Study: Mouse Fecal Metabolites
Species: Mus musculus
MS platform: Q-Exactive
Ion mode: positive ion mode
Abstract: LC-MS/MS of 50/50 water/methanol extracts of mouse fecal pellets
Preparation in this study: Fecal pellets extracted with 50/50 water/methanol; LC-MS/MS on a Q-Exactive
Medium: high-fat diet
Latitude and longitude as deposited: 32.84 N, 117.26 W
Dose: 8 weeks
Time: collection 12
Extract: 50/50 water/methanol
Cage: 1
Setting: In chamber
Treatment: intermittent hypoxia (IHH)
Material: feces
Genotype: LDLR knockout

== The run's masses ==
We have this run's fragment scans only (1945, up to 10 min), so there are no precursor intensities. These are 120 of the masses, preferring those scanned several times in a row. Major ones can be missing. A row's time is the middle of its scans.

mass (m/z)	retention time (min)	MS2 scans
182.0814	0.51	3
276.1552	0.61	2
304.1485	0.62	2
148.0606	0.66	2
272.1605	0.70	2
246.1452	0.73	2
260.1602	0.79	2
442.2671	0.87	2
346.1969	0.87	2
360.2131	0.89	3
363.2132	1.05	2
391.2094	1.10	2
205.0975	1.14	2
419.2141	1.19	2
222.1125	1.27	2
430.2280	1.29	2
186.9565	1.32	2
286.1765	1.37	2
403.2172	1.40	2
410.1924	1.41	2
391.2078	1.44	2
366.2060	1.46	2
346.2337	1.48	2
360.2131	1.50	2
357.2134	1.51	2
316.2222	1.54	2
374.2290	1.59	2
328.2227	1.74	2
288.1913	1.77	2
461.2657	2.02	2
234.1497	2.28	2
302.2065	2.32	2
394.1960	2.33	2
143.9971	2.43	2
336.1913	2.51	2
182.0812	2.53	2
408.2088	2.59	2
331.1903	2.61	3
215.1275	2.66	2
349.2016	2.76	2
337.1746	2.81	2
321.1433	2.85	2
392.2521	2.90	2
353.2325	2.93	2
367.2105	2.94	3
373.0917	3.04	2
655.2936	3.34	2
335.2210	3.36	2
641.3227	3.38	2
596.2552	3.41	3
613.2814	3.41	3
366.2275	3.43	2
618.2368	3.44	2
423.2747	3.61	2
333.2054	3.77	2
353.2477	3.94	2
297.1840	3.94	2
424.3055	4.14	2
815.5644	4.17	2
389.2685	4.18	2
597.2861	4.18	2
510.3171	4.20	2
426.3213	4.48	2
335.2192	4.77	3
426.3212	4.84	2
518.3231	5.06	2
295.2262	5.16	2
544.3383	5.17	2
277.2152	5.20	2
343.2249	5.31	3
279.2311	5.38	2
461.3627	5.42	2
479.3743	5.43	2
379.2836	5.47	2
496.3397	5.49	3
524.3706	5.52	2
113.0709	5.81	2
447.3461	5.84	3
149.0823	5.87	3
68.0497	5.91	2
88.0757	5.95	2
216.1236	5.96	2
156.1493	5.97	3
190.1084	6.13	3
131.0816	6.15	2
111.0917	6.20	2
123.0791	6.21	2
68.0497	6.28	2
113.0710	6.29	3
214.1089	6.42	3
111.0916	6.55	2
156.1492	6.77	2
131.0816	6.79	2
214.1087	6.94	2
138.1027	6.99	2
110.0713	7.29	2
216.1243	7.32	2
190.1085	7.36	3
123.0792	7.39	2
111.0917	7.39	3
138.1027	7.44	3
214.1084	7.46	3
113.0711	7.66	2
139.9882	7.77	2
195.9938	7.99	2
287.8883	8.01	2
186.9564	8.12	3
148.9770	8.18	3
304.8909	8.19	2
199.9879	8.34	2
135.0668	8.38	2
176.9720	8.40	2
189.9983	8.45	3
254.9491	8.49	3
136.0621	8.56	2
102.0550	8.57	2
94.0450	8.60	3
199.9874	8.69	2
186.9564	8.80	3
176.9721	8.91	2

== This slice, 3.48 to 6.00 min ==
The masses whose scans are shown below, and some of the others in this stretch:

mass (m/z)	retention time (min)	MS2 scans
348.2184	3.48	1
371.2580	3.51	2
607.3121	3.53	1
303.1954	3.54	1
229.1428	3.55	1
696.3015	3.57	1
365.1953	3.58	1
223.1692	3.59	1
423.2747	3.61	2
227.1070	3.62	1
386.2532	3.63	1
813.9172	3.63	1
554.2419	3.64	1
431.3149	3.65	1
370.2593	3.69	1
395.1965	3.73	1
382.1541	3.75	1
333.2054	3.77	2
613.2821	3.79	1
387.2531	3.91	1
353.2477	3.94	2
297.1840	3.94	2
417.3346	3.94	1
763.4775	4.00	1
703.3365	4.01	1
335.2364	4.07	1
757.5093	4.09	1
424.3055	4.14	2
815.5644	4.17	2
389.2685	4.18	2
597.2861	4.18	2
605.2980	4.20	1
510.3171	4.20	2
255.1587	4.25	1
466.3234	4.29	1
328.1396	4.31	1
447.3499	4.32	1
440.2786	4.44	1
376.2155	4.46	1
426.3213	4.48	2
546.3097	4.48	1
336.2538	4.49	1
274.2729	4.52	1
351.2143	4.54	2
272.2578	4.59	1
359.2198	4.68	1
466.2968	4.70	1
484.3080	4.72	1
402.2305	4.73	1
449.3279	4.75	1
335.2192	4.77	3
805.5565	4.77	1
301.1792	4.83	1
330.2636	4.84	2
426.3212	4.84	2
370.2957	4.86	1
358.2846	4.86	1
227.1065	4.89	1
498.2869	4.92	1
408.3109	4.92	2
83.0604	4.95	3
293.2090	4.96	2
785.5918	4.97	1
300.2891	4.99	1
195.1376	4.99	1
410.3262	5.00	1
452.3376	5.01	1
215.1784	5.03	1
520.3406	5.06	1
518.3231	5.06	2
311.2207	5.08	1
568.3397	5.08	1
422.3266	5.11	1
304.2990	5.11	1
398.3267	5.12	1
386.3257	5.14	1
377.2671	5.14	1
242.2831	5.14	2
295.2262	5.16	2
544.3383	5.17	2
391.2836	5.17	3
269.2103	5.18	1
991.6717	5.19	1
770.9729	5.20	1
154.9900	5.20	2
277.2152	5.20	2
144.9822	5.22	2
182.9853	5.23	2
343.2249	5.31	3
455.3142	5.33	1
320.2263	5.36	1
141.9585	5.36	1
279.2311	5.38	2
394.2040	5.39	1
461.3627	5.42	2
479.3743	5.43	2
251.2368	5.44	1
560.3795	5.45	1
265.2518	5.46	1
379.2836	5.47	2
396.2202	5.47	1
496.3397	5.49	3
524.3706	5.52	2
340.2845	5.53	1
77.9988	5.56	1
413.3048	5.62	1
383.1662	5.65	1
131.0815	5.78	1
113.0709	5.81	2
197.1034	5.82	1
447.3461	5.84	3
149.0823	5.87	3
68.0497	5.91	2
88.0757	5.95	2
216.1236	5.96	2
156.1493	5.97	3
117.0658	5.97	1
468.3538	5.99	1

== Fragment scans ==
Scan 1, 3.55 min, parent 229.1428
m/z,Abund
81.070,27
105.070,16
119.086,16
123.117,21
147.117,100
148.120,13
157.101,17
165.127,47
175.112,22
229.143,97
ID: Probably FA 12:2;O2, C12H20O4, as [M+H]+.
Peak assignments:
  229.143: precursor
  175.112: C12H15O+ (3 H2O lost)
  165.127: C11H17O+ (CH2O2 + H2O lost)
  157.101: C12H13+
  147.117: C11H15+
  123.117: C9H15+
  119.086: C9H11+
  105.070: C8H9+
  81.070: C6H9+

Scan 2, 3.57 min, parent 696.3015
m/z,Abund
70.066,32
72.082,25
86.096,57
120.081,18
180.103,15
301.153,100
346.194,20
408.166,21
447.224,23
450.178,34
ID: C35H46N5O8S+; most likely C35H45N5O8S as [M+H]+. No structure assigned. Class: Tetrapyrroles and derivatives. This scan alone may not settle the call.
Peak assignments:
  180.103: C10H14NO2+
  120.081: C8H10N+
  86.096: C5H12N+
  72.082: C4H10N+
  70.066: C4H8N+

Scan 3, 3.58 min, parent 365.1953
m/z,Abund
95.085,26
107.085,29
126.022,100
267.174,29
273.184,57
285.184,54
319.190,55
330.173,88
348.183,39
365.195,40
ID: Ion formula probably C20H29O6+.
Peak assignments:
  365.195: precursor
  319.190: C19H27O4+ (CH2O2 lost)
  285.184: C19H25O2+ (CH4O4 lost)
  273.184: C18H25O2+ (C2H4O4 lost)
  267.174: C19H23O+
  107.085: C8H11+
  95.085: C7H11+

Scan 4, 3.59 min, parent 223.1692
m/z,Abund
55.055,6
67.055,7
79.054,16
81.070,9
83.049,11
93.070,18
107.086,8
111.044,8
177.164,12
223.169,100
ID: C14H23O2+; most likely C14H22O2 as [M+H]+. No structure assigned.
Peak assignments:
  223.169: precursor
  177.164: C13H21+ (CH2O2 lost)
  111.044: C6H7O2+
  107.086: C8H11+
  93.070: C7H9+
  83.049: C5H7O+
  81.070: C6H9+
  79.054: C6H7+
  67.055: C5H7+
  55.055: C4H7+

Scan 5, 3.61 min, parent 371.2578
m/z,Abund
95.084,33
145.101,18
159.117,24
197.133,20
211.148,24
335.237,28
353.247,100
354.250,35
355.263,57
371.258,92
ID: C24H35O3+; most likely C24H38O5 as [M+H-2H2O]+. No structure assigned. Class: Steroids and steroid derivatives.
Chance of each structure for C24H38O5 [M+H-2H2O]+:
  0.17 3-Dehydrocholic acid, CC(CCC(=O)O)C1CCC2C3C(O)CC4CC(=O)CCC4(C)C3CC(O)C12C
  0.83 not listed
Peak assignments:
  371.258: precursor
  353.247: C24H33O2+ (H2O lost)
  335.237: C24H31O+ (2 H2O lost)
  211.148: C16H19+
  197.133: C15H17+
  159.117: C12H15+
  145.101: C11H13+
  95.084: C7H11+

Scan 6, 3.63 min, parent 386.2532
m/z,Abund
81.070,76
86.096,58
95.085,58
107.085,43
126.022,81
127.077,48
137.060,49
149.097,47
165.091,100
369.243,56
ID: Ion formula probably C20H36NO6+.
Peak assignments:
  165.091: C10H13O2+
  149.097: C10H13O+
  137.060: C8H9O2+
  107.085: C8H11+
  95.085: C7H11+
  81.070: C6H9+

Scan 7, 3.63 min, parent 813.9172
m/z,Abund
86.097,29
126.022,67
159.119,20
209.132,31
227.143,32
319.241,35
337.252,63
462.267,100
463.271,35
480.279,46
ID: Low-mass fragments fit 86.097 C5H12N+. Commonly read as 86.097 (leucine or isoleucine immonium), though other structures fit. No confident formula. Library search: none.

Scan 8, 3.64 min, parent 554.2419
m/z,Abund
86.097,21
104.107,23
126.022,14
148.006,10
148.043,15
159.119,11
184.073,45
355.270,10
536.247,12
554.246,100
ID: Low-mass fragments fit 104.107 C5H14NO+, 86.097 C5H12N+. Commonly read as 104.107 (choline), though other structures fit. No confident formula. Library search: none.

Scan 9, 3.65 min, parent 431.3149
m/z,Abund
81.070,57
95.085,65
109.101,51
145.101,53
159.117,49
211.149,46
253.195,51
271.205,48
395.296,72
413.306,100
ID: Neutral losses: H2O to 413.306, 2 H2O to 395.296. Low-mass fragments fit 159.117 C12H15+, 145.101 C11H13+, 109.101 C8H13+, 95.085 C7H11+, 81.070 C6H9+. No confident formula. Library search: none.

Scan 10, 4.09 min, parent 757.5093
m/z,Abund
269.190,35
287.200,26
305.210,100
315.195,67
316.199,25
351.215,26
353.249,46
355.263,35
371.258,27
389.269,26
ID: No confident formula. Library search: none.

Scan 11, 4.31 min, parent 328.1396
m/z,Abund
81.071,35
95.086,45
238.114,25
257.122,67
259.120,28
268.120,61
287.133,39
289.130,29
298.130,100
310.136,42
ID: Neutral losses: CH2O to 298.130, C2H4O2 to 268.120. Low-mass fragments fit 95.086 C7H11+, 81.071 C6H9+. No confident formula. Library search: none.

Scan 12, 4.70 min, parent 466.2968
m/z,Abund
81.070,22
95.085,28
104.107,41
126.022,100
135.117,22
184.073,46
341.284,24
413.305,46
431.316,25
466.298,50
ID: Low-mass fragments fit 135.117 C10H15+, 104.107 C5H14NO+, 95.085 C7H11+, 81.070 C6H9+. Commonly read as 104.107 (choline), though other structures fit. No confident formula. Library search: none.

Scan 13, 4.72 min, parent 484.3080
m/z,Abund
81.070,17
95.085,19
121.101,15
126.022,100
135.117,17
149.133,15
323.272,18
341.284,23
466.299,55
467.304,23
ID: Putatively Taurolithocholic acid (C26H45NO5S, [M+H]+): CC(CCC(=O)NCCS(=O)(=O)O)C1CCC2C3CCC4CC(O)CCC4(C)C3CCC12C. (Lipids and lipid-like molecules > Steroids and steroid derivatives).
Peak assignments:
  466.299: C26H44NO4S+ (H2O lost)
  341.284: C24H37O+
  323.272: C24H35+
  149.133: C11H17+
  135.117: C10H15+
  126.022: C2H8NO3S+
  121.101: C9H13+
  95.085: C7H11+
  81.070: C6H9+

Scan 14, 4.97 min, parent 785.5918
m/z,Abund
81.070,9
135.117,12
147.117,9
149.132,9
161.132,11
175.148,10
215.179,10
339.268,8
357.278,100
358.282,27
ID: Ion formula C48H81O8+; adduct and structure open.
Peak assignments:
  357.278: C24H37O2+
  339.268: C24H35O+
  215.179: C16H23+
  175.148: C13H19+
  161.132: C12H17+
  149.132: C11H17+
  147.117: C11H15+
  135.117: C10H15+
  81.070: C6H9+

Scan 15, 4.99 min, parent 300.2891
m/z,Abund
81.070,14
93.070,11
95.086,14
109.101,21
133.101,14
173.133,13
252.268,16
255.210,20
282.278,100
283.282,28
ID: C18H38NO2+; most likely C18H37NO2 as [M+H]+. No structure assigned.
Peak assignments:
  282.278: C18H36NO+ (H2O lost)
  252.268: C17H34N+ (CH4O2 lost)
  133.101: C10H13+
  109.101: C8H13+
  95.086: C7H11+
  93.070: C7H9+
  81.070: C6H9+

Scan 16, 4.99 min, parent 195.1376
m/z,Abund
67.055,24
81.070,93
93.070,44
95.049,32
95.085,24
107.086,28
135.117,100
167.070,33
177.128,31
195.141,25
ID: Ion formula C12H19O2+; adduct and structure open.
Peak assignments:
  177.128: C12H17O+ (H2O lost)
  135.117: C10H15+ (C2H4O2 lost)
  107.086: C8H11+ (C4H8O2 lost)
  95.085: C7H11+
  95.049: C6H7O+
  93.070: C7H9+
  81.070: C6H9+
  67.055: C5H7+

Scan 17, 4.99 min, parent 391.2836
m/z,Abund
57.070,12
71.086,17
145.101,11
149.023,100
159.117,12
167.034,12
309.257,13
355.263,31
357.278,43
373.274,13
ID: Ion formula C24H39O4+; adduct and structure open. Class: Steroids and steroid derivatives.
Peak assignments:
  373.274: C24H37O3+ (H2O lost)
  355.263: C24H35O2+ (2 H2O lost)
  309.257: C23H33+
  167.034: C8H7O4+
  159.117: C12H15+
  149.023: C8H5O3+
  145.101: C11H13+
  71.086: C5H11+
  57.070: C4H9+

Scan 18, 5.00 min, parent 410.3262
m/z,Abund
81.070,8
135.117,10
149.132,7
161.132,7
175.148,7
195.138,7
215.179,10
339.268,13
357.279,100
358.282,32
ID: [M+NH4]+ of Deoxycholic acid (C24H40O4); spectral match. CC(CCC(=O)O)C1CCC2C3CCC4CC(O)CCC4(C)C3CC(O)C12C Could also be ChenoDeoxyCholic acid (CC(CCC(=O)O)C1CCC2C3C(O)CC4CC(O)CCC4(C)C3CCC12C). Belongs to Lipids and lipid-like molecules / Steroids and steroid derivatives.
Peak assignments:
  357.279: C24H37O2+ (2 H2O + NH3 lost)
  339.268: C24H35O+
  215.179: C16H23+
  195.138: C12H19O2+
  175.148: C13H19+
  161.132: C12H17+
  149.132: C11H17+
  135.117: C10H15+
  81.070: C6H9+

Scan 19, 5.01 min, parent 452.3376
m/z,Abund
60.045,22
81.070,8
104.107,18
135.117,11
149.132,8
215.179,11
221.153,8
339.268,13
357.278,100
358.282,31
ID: Ion formula C26H46NO5+; adduct and structure open. Class: Steroids and steroid derivatives.
Peak assignments:
  357.278: C24H37O2+
  339.268: C24H35O+
  221.153: C14H21O2+
  215.179: C16H23+
  149.132: C11H17+
  135.117: C10H15+
  81.070: C6H9+

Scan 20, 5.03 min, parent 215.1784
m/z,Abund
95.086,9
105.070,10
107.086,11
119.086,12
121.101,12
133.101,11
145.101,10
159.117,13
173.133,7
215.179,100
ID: Ion formula C16H23+; adduct and structure open.
Peak assignments:
  215.179: precursor
  173.133: C13H17+ (C3H6 lost)
  159.117: C12H15+ (C4H8 lost)
  145.101: C11H13+ (C5H10 lost)
  133.101: C10H13+ (C6H10 lost)
  121.101: C9H13+ (C7H10 lost)
  119.086: C9H11+ (C7H12 lost)
  107.086: C8H11+
  105.070: C8H9+
  95.086: C7H11+

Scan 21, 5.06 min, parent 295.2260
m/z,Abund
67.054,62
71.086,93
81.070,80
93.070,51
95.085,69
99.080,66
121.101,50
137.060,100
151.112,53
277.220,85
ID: Ion formula C18H31O3+; adduct and structure open.
Peak assignments:
  151.112: C10H15O+
  137.060: C8H9O2+
  121.101: C9H13+
  99.080: C6H11O+
  95.085: C7H11+
  93.070: C7H9+
  81.070: C6H9+
  71.086: C5H11+
  67.054: C5H7+

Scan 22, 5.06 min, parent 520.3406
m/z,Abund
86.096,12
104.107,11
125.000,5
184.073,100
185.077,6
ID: Level 3: LPC 18:2 | C26H50NO7P | [M+H]+.
Peak assignments:
  184.073: C5H15NO4P+
  125.000: C2H6O4P+
  104.107: C5H14NO+
  86.096: C5H12N+

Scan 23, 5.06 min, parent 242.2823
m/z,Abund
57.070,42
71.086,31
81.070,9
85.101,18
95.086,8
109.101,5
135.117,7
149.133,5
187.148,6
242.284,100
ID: Ion formula C16H36N+; adduct and structure open.
Peak assignments:
  242.284: precursor
  85.101: C6H13+
  71.086: C5H11+
  57.070: C4H9+

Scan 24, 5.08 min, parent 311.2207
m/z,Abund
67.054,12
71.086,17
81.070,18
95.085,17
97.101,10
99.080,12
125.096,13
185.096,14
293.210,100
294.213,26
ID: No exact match. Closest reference: FA 18:1;O2 ([M+H-H2O]+ 297.2424), shifted by +13.9793 (+O -H2). Ion formula C18H31O4+. The formula is firmer than the structure.
Peak assignments:
  293.210: C18H29O3+ (H2O lost)
  99.080: C6H11O+
  97.101: C7H13+
  95.085: C7H11+
  81.070: C6H9+
  71.086: C5H11+
  67.054: C5H7+

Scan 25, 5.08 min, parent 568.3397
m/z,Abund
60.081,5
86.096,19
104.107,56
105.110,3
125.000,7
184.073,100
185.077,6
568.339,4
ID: [M+H]+ of LPC 22:6, C30H50NO7P (rule-based lipid annotation).
Peak assignments:
  568.339: precursor
  184.073: C5H15NO4P+
  125.000: C2H6O4P+
  104.107: C5H14NO+
  86.096: C5H12N+
  60.081: C3H10N+

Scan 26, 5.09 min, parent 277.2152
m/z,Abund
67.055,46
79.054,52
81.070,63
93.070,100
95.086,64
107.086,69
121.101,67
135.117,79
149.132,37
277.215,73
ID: Ion formula C18H29O2+; adduct and structure open. Class: Fatty Acyls.
Peak assignments:
  277.215: precursor
  149.132: C11H17+
  135.117: C10H15+
  121.101: C9H13+
  107.086: C8H11+
  95.086: C7H11+
  93.070: C7H9+
  81.070: C6H9+
  79.054: C6H7+
  67.055: C5H7+

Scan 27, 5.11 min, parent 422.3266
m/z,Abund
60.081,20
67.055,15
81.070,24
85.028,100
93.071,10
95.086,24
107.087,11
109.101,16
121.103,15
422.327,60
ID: Ion formula C25H44NO4+; adduct and structure open. Class: Fatty Acyls.
Peak assignments:
  422.327: precursor
  109.101: C8H13+
  107.087: C8H11+
  95.086: C7H11+
  93.071: C7H9+
  85.028: C4H5O2+
  81.070: C6H9+
  67.055: C5H7+
  60.081: C3H10N+

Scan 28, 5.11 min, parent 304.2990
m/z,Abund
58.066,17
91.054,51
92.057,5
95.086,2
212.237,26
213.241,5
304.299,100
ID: Benzododecinium, CCCCCCCCCCCC[N+](C)(C)Cc1ccccc1 or a close isomer (C21H38N, [M]+). Class: Benzene and substituted derivatives.
Peak assignments:
  304.299: precursor
  212.237: C14H30N+ (C7H8 lost)
  91.054: C7H7+
  58.066: C3H8N+

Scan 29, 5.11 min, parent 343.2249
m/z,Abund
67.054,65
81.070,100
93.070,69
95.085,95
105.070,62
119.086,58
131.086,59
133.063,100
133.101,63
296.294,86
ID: Low-mass fragments fit 133.101 C10H13+, 131.086 C10H11+, 119.086 C9H11+, 105.070 C8H9+, 95.085 C7H11+, 93.070 C7H9+, 81.070 C6H9+, 67.054 C5H7+. No confident formula. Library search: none.

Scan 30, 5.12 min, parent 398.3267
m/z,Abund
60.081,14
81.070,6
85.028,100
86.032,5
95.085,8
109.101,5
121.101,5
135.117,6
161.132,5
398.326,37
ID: CAR 16:1, C23H43NO4, [M+H]+; acylcarnitine by its class-specific fragments.
Peak assignments:
  398.326: precursor
  161.132: C12H17+
  135.117: C10H15+
  121.101: C9H13+
  109.101: C8H13+
  95.085: C7H11+
  85.028: C4H5O2+
  81.070: C6H9+
  60.081: C3H10N+

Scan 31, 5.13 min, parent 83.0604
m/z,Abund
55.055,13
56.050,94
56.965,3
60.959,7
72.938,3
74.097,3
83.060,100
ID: C4H7N2+; most likely C4H6N2 as [M+H]+. No structure assigned.
Chance of each structure for C4H6N2 [M+H]+:
  0.48 Fomepizole, Cc1cn[nH]c1
  0.06 4-methylimidazole, Cc1cnc[nH]1
  0.46 not listed
Peak assignments:
  83.060: precursor
  56.050: C3H6N+ (HCN lost)

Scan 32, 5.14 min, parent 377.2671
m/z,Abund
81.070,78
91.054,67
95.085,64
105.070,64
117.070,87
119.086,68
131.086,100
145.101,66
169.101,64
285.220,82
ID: Probably MG 20:5, C23H36O4, as [M+H]+.
Peak assignments:
  285.220: C20H29O+ (C3H8O3 lost)
  169.101: C13H13+
  145.101: C11H13+
  131.086: C10H11+
  119.086: C9H11+
  117.070: C9H9+
  105.070: C8H9+
  95.085: C7H11+
  91.054: C7H7+
  81.070: C6H9+

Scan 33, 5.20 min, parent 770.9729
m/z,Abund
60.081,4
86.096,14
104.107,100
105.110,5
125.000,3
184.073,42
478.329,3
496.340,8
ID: Low-mass fragments fit 104.107 C5H14NO+, 86.096 C5H12N+. Commonly read as 104.107 (choline), though other structures fit. No confident formula. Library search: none.

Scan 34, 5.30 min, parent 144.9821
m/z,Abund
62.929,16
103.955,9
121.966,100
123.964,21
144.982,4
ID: Likely inorganic or metal-containing ion.

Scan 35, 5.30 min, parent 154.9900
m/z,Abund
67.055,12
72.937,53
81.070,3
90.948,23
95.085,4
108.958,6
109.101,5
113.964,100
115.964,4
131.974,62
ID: Likely inorganic or metal-containing ion.

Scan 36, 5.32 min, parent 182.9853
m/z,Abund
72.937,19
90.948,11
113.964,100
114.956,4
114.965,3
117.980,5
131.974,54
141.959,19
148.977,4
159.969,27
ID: Likely inorganic or metal-containing ion.

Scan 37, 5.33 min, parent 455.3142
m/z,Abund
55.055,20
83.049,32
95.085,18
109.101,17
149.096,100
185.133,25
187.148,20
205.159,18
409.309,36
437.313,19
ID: Neutral losses: CH2O2 to 409.309. Low-mass fragments fit 109.101 C8H13+, 95.085 C7H11+, 55.055 C4H7+. Candidate ion formulas, none certain: C24H43N2O6+ 0.21. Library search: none.

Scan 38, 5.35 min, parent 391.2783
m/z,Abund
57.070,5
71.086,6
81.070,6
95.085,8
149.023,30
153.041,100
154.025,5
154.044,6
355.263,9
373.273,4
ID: Low-mass fragments fit 95.085 C7H11+, 81.070 C6H9+, 71.086 C5H11+, 57.070 C4H9+. No confident formula. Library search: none.

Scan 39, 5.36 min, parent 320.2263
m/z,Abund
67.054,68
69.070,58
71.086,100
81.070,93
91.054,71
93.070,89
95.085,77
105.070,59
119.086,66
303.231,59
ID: Low-mass fragments fit 119.086 C9H11+, 105.070 C8H9+, 95.085 C7H11+, 93.070 C7H9+, 91.054 C7H7+, 81.070 C6H9+, 71.086 C5H11+, 69.070 C5H9+, 67.054 C5H7+. Commonly read as 91.054 (benzyl or tropylium), though other structures fit. Candidate ion formulas, none certain: C16H34NO3S+ 0.20. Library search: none.

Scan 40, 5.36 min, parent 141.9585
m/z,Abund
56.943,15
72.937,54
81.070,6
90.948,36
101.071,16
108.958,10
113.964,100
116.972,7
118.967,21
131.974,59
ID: Likely inorganic or metal-containing ion.

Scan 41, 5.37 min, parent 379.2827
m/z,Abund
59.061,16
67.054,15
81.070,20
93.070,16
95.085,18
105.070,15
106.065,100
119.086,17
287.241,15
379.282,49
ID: Ion formula probably C23H39O4+.
Peak assignments:
  379.282: precursor
  119.086: C9H11+
  105.070: C8H9+
  95.085: C7H11+
  93.070: C7H9+
  81.070: C6H9+
  67.054: C5H7+

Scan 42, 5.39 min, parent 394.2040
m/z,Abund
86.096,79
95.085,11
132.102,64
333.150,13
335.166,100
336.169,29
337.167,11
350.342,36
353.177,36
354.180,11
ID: Low-mass fragments fit 95.085 C7H11+, 86.096 C5H12N+. Commonly read as 86.096 (leucine or isoleucine immonium), though other structures fit. Candidate ion formulas, none certain: C21H32NO4S+ 0.20. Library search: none.

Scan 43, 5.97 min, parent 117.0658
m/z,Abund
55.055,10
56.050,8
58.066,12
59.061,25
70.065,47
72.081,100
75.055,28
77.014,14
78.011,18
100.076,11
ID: C4H9N2O2+; most likely C4H8N2O2 as [M+H]+. No structure assigned. Much of the strong signal is not assigned to this ion.

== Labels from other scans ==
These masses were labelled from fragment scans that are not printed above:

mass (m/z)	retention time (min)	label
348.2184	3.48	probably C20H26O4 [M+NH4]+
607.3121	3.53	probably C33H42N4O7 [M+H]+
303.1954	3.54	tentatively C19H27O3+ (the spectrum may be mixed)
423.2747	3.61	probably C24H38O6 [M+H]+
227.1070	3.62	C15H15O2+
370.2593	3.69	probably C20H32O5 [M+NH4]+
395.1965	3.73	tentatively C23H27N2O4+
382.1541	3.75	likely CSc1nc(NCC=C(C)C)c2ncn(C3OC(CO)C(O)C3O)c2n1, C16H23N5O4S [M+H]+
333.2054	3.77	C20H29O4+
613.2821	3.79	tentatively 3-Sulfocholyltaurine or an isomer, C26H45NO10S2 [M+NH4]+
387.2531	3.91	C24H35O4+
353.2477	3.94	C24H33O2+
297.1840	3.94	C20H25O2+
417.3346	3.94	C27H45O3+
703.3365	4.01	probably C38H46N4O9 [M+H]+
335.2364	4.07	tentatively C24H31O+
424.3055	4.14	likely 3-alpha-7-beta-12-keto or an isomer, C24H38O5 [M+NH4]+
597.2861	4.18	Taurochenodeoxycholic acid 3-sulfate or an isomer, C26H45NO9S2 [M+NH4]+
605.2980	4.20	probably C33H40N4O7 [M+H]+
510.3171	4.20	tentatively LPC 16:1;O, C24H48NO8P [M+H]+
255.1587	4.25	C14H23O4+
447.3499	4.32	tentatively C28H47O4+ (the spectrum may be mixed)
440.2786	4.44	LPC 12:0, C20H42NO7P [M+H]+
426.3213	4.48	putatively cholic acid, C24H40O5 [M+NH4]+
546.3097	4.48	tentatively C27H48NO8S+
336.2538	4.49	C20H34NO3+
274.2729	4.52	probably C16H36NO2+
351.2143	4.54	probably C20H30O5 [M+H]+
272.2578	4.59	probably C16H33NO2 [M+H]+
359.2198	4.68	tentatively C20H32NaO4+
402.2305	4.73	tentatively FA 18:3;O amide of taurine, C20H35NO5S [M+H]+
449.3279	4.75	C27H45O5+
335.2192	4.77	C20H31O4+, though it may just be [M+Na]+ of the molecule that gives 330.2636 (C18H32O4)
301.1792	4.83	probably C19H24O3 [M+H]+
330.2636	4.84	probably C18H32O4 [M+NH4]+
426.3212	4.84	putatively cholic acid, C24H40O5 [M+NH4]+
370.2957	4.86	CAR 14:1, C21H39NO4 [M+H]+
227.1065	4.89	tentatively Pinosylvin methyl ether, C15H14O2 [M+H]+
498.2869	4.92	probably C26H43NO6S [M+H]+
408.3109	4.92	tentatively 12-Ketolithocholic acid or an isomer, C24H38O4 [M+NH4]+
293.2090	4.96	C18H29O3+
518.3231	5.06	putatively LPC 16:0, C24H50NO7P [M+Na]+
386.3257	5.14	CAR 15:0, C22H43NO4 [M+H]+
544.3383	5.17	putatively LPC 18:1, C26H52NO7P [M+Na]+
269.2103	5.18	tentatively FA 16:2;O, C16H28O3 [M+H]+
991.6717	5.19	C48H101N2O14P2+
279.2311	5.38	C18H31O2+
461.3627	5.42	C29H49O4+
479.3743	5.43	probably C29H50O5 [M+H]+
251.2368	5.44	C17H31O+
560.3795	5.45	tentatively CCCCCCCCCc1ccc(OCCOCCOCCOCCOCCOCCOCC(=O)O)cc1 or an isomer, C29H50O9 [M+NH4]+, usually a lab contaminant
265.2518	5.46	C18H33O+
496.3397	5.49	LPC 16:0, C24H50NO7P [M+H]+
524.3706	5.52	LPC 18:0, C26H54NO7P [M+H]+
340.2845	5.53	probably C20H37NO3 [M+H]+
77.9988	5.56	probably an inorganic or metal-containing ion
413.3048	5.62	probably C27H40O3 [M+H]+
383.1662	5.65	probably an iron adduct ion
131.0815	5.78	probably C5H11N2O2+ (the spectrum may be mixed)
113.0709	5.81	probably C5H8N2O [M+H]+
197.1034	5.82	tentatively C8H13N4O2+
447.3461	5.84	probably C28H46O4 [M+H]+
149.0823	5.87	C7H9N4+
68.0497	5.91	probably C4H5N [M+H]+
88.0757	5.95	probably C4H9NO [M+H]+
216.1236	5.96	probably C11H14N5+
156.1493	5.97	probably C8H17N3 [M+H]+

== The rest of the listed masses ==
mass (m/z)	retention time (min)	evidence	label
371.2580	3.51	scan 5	probably C24H38O5 [M+H-2H2O]+
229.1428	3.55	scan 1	likely FA 12:2;O2, C12H20O4 [M+H]+
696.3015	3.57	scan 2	probably C35H45N5O8S [M+H]+
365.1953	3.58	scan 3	tentatively C20H29O6+
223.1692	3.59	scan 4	probably C14H22O2 [M+H]+
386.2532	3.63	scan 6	tentatively C20H36NO6+
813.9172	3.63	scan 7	unlabelled
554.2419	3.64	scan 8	unlabelled
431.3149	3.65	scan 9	unlabelled
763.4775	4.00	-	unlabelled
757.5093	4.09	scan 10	unlabelled
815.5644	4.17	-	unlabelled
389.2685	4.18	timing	probably [M+H-H2O]+ of the molecule that gives 424.3055 (likely 3-alpha-7-beta-12-keto or an isomer)
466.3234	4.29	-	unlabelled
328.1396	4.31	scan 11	unlabelled
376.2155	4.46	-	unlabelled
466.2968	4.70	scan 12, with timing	probably [M+H-H2O]+ of the molecule that gives 484.3080 (putatively Taurolithocholic acid)
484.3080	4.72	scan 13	putatively Taurolithocholic acid, C26H45NO5S [M+H]+
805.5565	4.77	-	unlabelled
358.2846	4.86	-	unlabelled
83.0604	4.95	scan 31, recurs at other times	probably C4H6N2 [M+H]+ (perhaps background, or a peak's tail)
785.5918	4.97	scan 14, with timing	probably [2M+H]+ of the molecule that gives 410.3262 (putatively Deoxycholic acid or an isomer)
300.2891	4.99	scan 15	probably C18H37NO2 [M+H]+
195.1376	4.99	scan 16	C12H19O2+
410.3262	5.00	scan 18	putatively Deoxycholic acid or an isomer, C24H40O4 [M+NH4]+
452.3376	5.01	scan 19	C26H46NO5+
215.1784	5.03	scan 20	C16H23+
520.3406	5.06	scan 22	LPC 18:2, C26H50NO7P [M+H]+
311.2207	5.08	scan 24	C18H31O4+
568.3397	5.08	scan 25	LPC 22:6, C30H50NO7P [M+H]+
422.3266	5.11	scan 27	C25H44NO4+
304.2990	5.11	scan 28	Benzododecinium or an isomer, C21H38N [M]+, usually a lab contaminant
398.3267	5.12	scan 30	CAR 16:1, C23H43NO4 [M+H]+
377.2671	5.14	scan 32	likely MG 20:5, C23H36O4 [M+H]+
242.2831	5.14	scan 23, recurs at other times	C16H36N+ (perhaps background, or a peak's tail)
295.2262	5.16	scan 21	C18H31O3+
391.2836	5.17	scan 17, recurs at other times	C24H39O4+ (perhaps background, or a peak's tail)
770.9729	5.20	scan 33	unlabelled
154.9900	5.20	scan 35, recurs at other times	probably an inorganic or metal-containing ion (perhaps background, or a peak's tail)
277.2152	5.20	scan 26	C18H29O2+
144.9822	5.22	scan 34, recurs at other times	probably an inorganic or metal-containing ion (perhaps background, or a peak's tail)
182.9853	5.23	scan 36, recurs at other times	probably an inorganic or metal-containing ion (perhaps background, or a peak's tail)
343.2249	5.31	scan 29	unlabelled
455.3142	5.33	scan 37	unlabelled
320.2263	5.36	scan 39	unlabelled
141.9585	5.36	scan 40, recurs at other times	probably an inorganic or metal-containing ion (perhaps background, or a peak's tail)
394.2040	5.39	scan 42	unlabelled
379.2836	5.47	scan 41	tentatively C23H39O4+
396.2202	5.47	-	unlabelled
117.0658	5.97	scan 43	probably C4H8N2O2 [M+H]+ (the spectrum may be mixed)
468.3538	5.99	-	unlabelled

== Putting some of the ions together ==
- At 4.14 min, 2 masses probably come from one molecule, likely 3-alpha-7-beta-12-keto or an isomer (C24H38O5): 424.3055 [M+NH4]+ and 389.2685 [M+H-H2O]+.
- At 4.72 min, 2 masses probably come from one molecule, putatively Taurolithocholic acid (C26H45NO5S): 484.3080 [M+H]+ and 466.2968 [M+H-H2O]+.
- At 5.00 min, 2 masses probably come from one molecule, putatively Deoxycholic acid or an isomer (C24H40O4): 410.3262 [M+NH4]+ and 785.5918 [2M+H]+.